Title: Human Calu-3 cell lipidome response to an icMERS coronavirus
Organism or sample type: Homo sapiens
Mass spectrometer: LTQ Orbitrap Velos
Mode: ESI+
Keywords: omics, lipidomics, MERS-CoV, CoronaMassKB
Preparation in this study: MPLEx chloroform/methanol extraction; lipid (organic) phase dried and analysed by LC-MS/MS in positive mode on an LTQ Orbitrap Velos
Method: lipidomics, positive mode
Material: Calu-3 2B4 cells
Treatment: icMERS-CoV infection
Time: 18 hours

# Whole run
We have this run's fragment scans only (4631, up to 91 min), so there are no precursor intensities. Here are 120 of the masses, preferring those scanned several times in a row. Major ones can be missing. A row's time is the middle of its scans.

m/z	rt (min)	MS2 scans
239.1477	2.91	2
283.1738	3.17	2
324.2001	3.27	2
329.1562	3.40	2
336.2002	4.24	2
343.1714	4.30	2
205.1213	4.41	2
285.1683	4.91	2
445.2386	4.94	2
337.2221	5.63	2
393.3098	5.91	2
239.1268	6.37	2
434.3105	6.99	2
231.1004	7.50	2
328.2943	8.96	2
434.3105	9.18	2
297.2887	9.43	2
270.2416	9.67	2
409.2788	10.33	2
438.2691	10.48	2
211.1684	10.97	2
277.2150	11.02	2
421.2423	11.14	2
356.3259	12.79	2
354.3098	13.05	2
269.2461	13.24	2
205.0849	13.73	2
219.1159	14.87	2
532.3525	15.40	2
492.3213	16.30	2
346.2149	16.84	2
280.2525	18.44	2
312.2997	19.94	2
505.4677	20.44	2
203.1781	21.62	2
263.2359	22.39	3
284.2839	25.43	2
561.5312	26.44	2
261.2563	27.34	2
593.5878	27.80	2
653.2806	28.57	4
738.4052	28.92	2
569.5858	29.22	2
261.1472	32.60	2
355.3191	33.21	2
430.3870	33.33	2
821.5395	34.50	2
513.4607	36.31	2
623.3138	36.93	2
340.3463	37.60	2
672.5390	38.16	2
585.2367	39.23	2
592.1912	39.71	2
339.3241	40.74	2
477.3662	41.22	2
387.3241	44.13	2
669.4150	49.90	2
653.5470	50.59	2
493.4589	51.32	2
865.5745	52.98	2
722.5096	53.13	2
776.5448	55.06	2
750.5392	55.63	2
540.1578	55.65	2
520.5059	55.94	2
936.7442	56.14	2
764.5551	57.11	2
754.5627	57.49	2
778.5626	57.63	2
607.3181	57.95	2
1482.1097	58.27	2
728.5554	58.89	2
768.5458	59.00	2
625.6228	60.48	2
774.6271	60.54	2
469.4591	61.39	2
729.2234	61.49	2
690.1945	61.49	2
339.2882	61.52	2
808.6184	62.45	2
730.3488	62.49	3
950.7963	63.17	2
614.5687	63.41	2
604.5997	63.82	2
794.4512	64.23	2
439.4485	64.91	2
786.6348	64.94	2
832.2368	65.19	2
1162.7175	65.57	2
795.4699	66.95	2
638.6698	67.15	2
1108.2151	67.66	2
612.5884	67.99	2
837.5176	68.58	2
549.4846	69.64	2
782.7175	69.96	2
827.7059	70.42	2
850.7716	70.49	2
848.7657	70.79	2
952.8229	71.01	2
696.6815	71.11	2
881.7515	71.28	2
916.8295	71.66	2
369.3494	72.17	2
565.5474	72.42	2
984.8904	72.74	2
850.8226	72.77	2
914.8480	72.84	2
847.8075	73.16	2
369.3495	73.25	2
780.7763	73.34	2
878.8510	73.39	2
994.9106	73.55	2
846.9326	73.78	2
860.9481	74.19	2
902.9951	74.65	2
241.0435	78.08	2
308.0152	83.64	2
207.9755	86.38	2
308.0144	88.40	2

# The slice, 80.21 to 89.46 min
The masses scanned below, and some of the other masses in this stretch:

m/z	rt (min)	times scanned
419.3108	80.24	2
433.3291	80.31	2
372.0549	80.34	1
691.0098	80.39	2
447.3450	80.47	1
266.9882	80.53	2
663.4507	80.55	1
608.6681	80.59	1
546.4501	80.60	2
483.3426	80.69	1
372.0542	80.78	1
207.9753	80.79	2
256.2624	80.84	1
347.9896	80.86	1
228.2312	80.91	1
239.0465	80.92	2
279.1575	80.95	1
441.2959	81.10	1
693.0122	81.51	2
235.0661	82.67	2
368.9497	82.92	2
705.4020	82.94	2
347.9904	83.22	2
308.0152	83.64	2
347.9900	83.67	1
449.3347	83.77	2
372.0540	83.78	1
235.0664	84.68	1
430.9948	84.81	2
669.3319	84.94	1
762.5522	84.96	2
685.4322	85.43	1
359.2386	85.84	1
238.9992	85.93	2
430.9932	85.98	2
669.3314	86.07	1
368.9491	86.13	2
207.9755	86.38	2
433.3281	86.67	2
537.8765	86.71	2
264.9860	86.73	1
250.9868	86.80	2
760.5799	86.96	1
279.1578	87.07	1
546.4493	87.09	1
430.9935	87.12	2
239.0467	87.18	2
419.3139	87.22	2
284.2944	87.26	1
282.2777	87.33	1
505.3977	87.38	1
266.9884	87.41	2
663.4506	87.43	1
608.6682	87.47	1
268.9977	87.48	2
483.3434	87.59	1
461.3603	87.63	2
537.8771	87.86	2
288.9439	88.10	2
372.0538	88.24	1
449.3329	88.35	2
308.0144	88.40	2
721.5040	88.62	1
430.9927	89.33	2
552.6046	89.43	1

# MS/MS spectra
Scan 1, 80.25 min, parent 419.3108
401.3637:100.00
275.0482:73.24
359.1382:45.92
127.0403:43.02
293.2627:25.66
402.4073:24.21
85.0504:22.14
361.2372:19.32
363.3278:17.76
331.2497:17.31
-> Best ion formula, uncertain: C24H44NaO4+. A better scan would help confirm this. Much of the strong signal is not assigned to this ion.

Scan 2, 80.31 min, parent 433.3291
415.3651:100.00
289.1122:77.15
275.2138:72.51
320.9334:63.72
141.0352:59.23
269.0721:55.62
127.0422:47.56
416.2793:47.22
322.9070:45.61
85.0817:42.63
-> Best ion formula, uncertain: C27H45O4+. A better scan would help confirm this. Much of the strong signal is not assigned to this ion.

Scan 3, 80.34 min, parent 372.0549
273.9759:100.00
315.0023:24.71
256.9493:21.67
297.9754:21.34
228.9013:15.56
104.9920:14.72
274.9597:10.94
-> Reads as inorganic or metal-containing ion.

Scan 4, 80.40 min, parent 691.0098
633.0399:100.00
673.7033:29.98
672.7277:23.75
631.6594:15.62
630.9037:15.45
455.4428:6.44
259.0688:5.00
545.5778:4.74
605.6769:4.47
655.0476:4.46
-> Reads as inorganic or metal-containing ion. A better scan would help confirm this.

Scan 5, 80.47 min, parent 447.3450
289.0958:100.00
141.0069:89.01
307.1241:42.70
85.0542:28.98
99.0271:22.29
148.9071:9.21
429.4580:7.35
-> Best ion formula, uncertain: C28H47O4+. A better scan would help confirm this. Much of the strong signal is not assigned to this ion.

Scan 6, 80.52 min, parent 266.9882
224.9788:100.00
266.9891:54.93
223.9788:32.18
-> Reads as inorganic or metal-containing ion.

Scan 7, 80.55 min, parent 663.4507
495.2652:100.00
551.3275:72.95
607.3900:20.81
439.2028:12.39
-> Tentatively Tris(2,4-di-tert-butylphenyl)phosphate, CC(C)(C)c1ccc(OP(=O)(Oc2ccc(C(C)(C)C)cc2C(C)(C)C)Oc2ccc(C(C)(C)C)cc2C(C)(C)C)c(C(C)(C)C)c1 (C42H63O4P, [M+H]+). Likely class: Organic phosphoric acids and derivatives.
Peak formulas, by exact mass: 439.2028: C26H32O4P+ | 495.2652: C30H40O4P+ (loss of C12H24) | 551.3275: C34H48O4P+ (loss of C8H16) | 607.3900: C38H56O4P+ (loss of C4H8)
Candidates for C42H63O4P [M+H]+, with the chance of each: Tris(2,4-di-tert-butylphenyl)phosphate, CC(C)(C)c1ccc(OP(=O)(Oc2ccc(C(C)(C)C)cc2C(C)(C)C)Oc2ccc(C(C)(C)C)cc2C(C)(C)C)c(C(C)(C)C)c1, p=54% | tris(3,5-ditert-butylphenyl) phosphate, CC(C)(C)c1cc(OP(=O)(Oc2cc(C(C)(C)C)cc(C(C)(C)C)c2)Oc2cc(C(C)(C)C)cc(C(C)(C)C)c2)cc(C(C)(C)C)c1, p=4% | none of these, p=42%

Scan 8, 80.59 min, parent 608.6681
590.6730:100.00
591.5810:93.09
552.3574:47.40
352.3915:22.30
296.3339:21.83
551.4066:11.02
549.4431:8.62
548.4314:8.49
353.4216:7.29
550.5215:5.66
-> Reads as inorganic or metal-containing ion.

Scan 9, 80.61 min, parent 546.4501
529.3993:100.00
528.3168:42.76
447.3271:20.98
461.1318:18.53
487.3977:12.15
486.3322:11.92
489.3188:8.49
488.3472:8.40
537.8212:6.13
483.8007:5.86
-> Best ion formula, uncertain: C34H60NO4+. A better scan would help confirm this. Much of the strong signal is not assigned to this ion.

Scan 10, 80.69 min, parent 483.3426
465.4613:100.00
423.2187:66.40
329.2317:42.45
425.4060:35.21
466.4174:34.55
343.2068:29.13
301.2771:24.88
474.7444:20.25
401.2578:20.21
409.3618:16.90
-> Best ion formula, uncertain: C29H48NaO4+. This ion alone may not settle the call.

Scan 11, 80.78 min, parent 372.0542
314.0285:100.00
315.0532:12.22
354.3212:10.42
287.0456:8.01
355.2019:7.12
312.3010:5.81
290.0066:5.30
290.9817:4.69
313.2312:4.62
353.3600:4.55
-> Reads as inorganic or metal-containing ion. A better scan would help confirm this.

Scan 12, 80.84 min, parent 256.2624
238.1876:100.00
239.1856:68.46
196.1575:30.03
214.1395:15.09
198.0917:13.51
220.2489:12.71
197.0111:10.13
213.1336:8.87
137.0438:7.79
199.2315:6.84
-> Best ion formula, uncertain: C16H34NO+. A better scan would help confirm this. Much of the strong signal is not assigned to this ion.

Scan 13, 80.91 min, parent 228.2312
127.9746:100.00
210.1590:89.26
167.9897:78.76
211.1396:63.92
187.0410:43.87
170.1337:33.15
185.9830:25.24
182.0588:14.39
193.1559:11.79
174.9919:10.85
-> Best ion formula, uncertain: C14H30NO+. A better scan would help confirm this. Much of the strong signal is not assigned to this ion.

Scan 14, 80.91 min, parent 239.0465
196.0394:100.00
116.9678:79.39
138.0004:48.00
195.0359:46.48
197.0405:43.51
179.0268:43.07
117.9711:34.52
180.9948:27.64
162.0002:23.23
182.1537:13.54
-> Reads as inorganic or metal-containing ion. A better scan would help confirm this.

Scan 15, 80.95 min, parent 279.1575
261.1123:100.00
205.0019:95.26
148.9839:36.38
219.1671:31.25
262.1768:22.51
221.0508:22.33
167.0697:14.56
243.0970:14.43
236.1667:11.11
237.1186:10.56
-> Best ion formula, uncertain: C16H23O4+. A better scan would help confirm this. Much of the strong signal is not assigned to this ion.

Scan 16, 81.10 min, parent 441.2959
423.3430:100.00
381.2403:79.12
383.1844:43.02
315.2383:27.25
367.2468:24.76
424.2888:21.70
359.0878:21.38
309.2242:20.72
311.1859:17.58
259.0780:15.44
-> Best ion formula, uncertain: C26H42NaO4+. This ion alone may not settle the call.

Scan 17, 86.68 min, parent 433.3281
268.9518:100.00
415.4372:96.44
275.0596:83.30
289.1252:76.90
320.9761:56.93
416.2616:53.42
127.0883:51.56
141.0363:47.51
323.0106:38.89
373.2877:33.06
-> Best ion formula, uncertain: C27H45O4+. A better scan would help confirm this. Much of the strong signal is not assigned to this ion.

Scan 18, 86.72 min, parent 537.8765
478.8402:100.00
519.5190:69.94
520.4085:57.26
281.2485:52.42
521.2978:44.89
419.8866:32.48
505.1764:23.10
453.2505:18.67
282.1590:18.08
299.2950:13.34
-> Reads as inorganic or metal-containing ion. A better scan would help confirm this.

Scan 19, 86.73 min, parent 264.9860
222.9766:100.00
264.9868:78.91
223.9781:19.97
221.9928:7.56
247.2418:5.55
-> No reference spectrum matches. Tentative formulas, best first: C4H11O9P2+ 0.15. Mass differences fit C2H2O to 222.9766.

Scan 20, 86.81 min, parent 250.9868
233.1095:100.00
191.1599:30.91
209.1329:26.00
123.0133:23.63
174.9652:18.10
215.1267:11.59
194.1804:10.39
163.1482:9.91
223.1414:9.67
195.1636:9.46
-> Reads as inorganic or metal-containing ion. A better scan would help confirm this.

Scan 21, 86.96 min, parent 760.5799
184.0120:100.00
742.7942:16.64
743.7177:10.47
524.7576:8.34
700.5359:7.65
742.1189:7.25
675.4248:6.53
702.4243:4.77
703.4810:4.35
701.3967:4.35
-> Best ion formula, uncertain: C42H83NO8P+. Likely class: Glycerophospholipids.

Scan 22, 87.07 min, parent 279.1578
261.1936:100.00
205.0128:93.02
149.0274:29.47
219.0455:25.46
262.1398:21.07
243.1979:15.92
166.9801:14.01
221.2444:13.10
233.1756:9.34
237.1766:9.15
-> Best ion formula, uncertain: C16H23O4+. Much of the strong signal is not assigned to this ion.

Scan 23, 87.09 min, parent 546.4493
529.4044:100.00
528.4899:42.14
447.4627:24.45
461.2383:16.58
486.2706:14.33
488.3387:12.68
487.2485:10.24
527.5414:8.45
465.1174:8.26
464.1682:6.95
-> Best ion formula, uncertain: C34H60NO4+. A better scan would help confirm this. Much of the strong signal is not assigned to this ion.

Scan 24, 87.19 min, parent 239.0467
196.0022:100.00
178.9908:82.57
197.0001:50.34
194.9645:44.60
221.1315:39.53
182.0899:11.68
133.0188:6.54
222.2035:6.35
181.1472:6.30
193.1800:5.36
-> Reads as inorganic or metal-containing ion. A better scan would help confirm this.

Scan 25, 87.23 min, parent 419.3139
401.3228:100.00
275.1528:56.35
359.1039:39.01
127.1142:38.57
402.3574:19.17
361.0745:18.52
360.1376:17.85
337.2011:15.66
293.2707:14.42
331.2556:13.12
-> Best ion formula, uncertain: C26H43O4+. A better scan would help confirm this. Much of the strong signal is not assigned to this ion.

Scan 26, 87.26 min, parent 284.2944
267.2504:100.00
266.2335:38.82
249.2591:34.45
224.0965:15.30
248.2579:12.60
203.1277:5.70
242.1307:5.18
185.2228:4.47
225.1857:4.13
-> Best ion formula, uncertain: C18H38NO+. A better scan would help confirm this. Much of the strong signal is not assigned to this ion.

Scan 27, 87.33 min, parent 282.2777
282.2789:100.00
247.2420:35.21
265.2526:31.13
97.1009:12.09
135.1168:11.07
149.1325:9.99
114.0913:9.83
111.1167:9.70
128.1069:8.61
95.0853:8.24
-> Tentatively the lipid FA 18:1 amide (C18H35NO, [M+H]+).
Peak formulas, by exact mass: 95.0853: C7H11+ (loss of C11H25NO) | 97.1009: C7H13+ (loss of C11H23NO) | 111.1167: C8H15+ (loss of C10H21NO) | 114.0913: C6H12NO+ (loss of C12H24) | 128.1069: C7H14NO+ (loss of C11H22) | 135.1168: C10H15+ | 149.1325: C11H17+ | 247.2420: C18H31+ (loss of H2O + NH3) | 265.2526: C18H33O+ (loss of NH3) | 282.2789: precursor

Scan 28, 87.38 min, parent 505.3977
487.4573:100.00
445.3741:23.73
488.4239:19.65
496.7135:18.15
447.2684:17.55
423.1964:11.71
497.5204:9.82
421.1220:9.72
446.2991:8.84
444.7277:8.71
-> Best ion formula, uncertain: C30H53N2O4+. A better scan would help confirm this. Much of the strong signal is not assigned to this ion.

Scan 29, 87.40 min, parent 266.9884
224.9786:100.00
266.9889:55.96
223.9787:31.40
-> Reads as inorganic or metal-containing ion.

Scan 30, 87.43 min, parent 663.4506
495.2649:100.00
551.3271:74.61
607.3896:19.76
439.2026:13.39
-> Tentatively Tris(2,4-di-tert-butylphenyl)phosphate, CC(C)(C)c1ccc(OP(=O)(Oc2ccc(C(C)(C)C)cc2C(C)(C)C)Oc2ccc(C(C)(C)C)cc2C(C)(C)C)c(C(C)(C)C)c1 (C42H63O4P, [M+H]+). Likely class: Organic phosphoric acids and derivatives.
Peak formulas, by exact mass: 439.2026: C26H32O4P+ | 495.2649: C30H40O4P+ (loss of C12H24) | 551.3271: C34H48O4P+ (loss of C8H16) | 607.3896: C38H56O4P+ (loss of C4H8)
Candidates for C42H63O4P [M+H]+, with the chance of each: Tris(2,4-di-tert-butylphenyl)phosphate, CC(C)(C)c1ccc(OP(=O)(Oc2ccc(C(C)(C)C)cc2C(C)(C)C)Oc2ccc(C(C)(C)C)cc2C(C)(C)C)c(C(C)(C)C)c1, p=54% | tris(3,5-ditert-butylphenyl) phosphate, CC(C)(C)c1cc(OP(=O)(Oc2cc(C(C)(C)C)cc(C(C)(C)C)c2)Oc2cc(C(C)(C)C)cc(C(C)(C)C)c2)cc(C(C)(C)C)c1, p=4% | none of these, p=42%

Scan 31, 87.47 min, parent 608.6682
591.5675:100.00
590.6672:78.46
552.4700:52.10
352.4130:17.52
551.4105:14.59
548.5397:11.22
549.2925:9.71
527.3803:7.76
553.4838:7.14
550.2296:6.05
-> Reads as inorganic or metal-containing ion. A better scan would help confirm this.

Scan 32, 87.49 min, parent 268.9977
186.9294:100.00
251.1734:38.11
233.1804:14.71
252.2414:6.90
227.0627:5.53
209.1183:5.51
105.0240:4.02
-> Probably not a sample metabolite as such: salt cluster ion, C6H9O6Na4+. A better scan would help confirm this.

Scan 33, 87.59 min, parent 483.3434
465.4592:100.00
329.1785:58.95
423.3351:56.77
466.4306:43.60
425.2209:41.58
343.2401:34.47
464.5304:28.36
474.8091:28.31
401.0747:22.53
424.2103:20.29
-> Best ion formula, uncertain: C29H48NaO4+. This ion alone may not settle the call.

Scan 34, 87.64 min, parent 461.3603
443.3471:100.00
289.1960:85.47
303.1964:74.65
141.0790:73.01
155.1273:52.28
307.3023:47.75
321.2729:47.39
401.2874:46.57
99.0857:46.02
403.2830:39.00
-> Best ion formula, uncertain: C29H49O4+.

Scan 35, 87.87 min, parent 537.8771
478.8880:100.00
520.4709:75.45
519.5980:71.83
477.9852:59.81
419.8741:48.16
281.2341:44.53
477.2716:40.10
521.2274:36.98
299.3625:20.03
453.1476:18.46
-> Reads as inorganic or metal-containing ion. A better scan would help confirm this.

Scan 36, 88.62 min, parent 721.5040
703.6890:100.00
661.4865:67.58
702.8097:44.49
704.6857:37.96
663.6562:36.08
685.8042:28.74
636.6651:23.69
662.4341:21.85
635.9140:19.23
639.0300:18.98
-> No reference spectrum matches. Formula: undetermined. Mass differences fit C3H9N to 662.4341, C2H4O2 to 661.4865.

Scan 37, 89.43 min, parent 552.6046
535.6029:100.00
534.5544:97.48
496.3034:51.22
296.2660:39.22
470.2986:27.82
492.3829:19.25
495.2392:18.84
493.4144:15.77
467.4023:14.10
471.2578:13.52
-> Best ion formula, uncertain: C37H78NO+.

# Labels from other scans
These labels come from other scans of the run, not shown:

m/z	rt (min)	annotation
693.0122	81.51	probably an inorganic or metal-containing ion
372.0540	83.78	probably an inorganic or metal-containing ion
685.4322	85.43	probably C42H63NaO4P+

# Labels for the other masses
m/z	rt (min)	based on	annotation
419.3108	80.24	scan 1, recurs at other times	tentatively C24H44NaO4+ (the spectrum may be mixed) (perhaps background, or a peak's tail)
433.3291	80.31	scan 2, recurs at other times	tentatively C27H45O4+ (the spectrum may be mixed) (perhaps background, or a peak's tail)
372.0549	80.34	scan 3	probably an inorganic or metal-containing ion
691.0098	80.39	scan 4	probably an inorganic or metal-containing ion
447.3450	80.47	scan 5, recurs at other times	tentatively C28H47O4+ (the spectrum may be mixed) (perhaps background, or a peak's tail)
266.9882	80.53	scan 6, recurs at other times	probably an inorganic or metal-containing ion (perhaps background, or a peak's tail)
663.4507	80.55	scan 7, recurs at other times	tentatively Tris(2,4-di-tert-butylphenyl)phosphate, C42H63O4P [M+H]+, usually a lab contaminant (perhaps background, or a peak's tail)
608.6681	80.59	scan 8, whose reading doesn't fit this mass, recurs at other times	not assigned (perhaps background, or a peak's tail)
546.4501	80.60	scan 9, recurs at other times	tentatively C34H60NO4+ (the spectrum may be mixed) (perhaps background, or a peak's tail)
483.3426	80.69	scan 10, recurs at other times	tentatively C29H48NaO4+ (perhaps background, or a peak's tail)
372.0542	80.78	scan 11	probably an inorganic or metal-containing ion
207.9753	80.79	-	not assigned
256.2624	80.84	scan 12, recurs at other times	tentatively C16H34NO+ (the spectrum may be mixed) (perhaps background, or a peak's tail)
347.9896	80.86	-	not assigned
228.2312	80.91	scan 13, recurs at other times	tentatively C14H30NO+ (the spectrum may be mixed) (perhaps background, or a peak's tail)
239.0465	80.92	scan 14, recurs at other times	probably an inorganic or metal-containing ion (perhaps background, or a peak's tail)
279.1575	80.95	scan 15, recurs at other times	tentatively C16H23O4+ (the spectrum may be mixed) (perhaps background, or a peak's tail)
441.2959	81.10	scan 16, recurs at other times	tentatively C26H42NaO4+ (perhaps background, or a peak's tail)
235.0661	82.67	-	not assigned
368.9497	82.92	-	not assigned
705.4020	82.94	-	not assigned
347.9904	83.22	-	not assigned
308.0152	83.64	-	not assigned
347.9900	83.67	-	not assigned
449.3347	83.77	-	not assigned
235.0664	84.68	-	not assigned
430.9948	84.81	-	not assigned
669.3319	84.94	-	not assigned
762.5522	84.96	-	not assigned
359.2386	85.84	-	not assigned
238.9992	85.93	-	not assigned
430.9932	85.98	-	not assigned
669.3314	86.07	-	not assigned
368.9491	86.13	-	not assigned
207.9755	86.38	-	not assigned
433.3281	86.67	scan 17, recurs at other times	tentatively C27H45O4+ (the spectrum may be mixed) (perhaps background, or a peak's tail)
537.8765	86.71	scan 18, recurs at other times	probably an inorganic or metal-containing ion (perhaps background, or a peak's tail)
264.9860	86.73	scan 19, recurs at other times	not assigned (perhaps background, or a peak's tail)
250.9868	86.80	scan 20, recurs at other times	probably an inorganic or metal-containing ion (perhaps background, or a peak's tail)
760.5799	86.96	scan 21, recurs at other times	tentatively C42H83NO8P+ (perhaps background, or a peak's tail)
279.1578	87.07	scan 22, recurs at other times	tentatively C16H23O4+ (the spectrum may be mixed) (perhaps background, or a peak's tail)
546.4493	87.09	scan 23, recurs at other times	tentatively C34H60NO4+ (the spectrum may be mixed) (perhaps background, or a peak's tail)
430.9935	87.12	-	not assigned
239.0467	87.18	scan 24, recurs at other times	probably an inorganic or metal-containing ion (perhaps background, or a peak's tail)
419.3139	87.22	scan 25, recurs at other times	tentatively C26H43O4+ (the spectrum may be mixed) (perhaps background, or a peak's tail)
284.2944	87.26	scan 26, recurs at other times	tentatively C18H38NO+ (the spectrum may be mixed) (perhaps background, or a peak's tail)
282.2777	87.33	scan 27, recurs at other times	tentatively FA 18:1 amide, C18H35NO [M+H]+, usually a lab contaminant (perhaps background, or a peak's tail)
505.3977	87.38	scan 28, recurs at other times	tentatively C30H53N2O4+ (the spectrum may be mixed) (perhaps background, or a peak's tail)
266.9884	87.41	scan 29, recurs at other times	probably an inorganic or metal-containing ion (perhaps background, or a peak's tail)
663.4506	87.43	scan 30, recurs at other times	tentatively Tris(2,4-di-tert-butylphenyl)phosphate, C42H63O4P [M+H]+, usually a lab contaminant (perhaps background, or a peak's tail)
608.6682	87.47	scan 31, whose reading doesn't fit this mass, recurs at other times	not assigned (perhaps background, or a peak's tail)
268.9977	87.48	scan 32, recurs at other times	probably a salt cluster ion (perhaps background, or a peak's tail)
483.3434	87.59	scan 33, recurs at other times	tentatively C29H48NaO4+ (perhaps background, or a peak's tail)
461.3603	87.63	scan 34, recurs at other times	tentatively C29H49O4+ (perhaps background, or a peak's tail)
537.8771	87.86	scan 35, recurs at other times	probably an inorganic or metal-containing ion (perhaps background, or a peak's tail)
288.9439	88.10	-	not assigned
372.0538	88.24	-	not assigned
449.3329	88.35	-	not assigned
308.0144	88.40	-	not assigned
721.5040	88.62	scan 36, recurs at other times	not assigned (perhaps background, or a peak's tail)
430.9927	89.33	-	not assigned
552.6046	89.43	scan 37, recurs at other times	tentatively C37H78NO+ (perhaps background, or a peak's tail)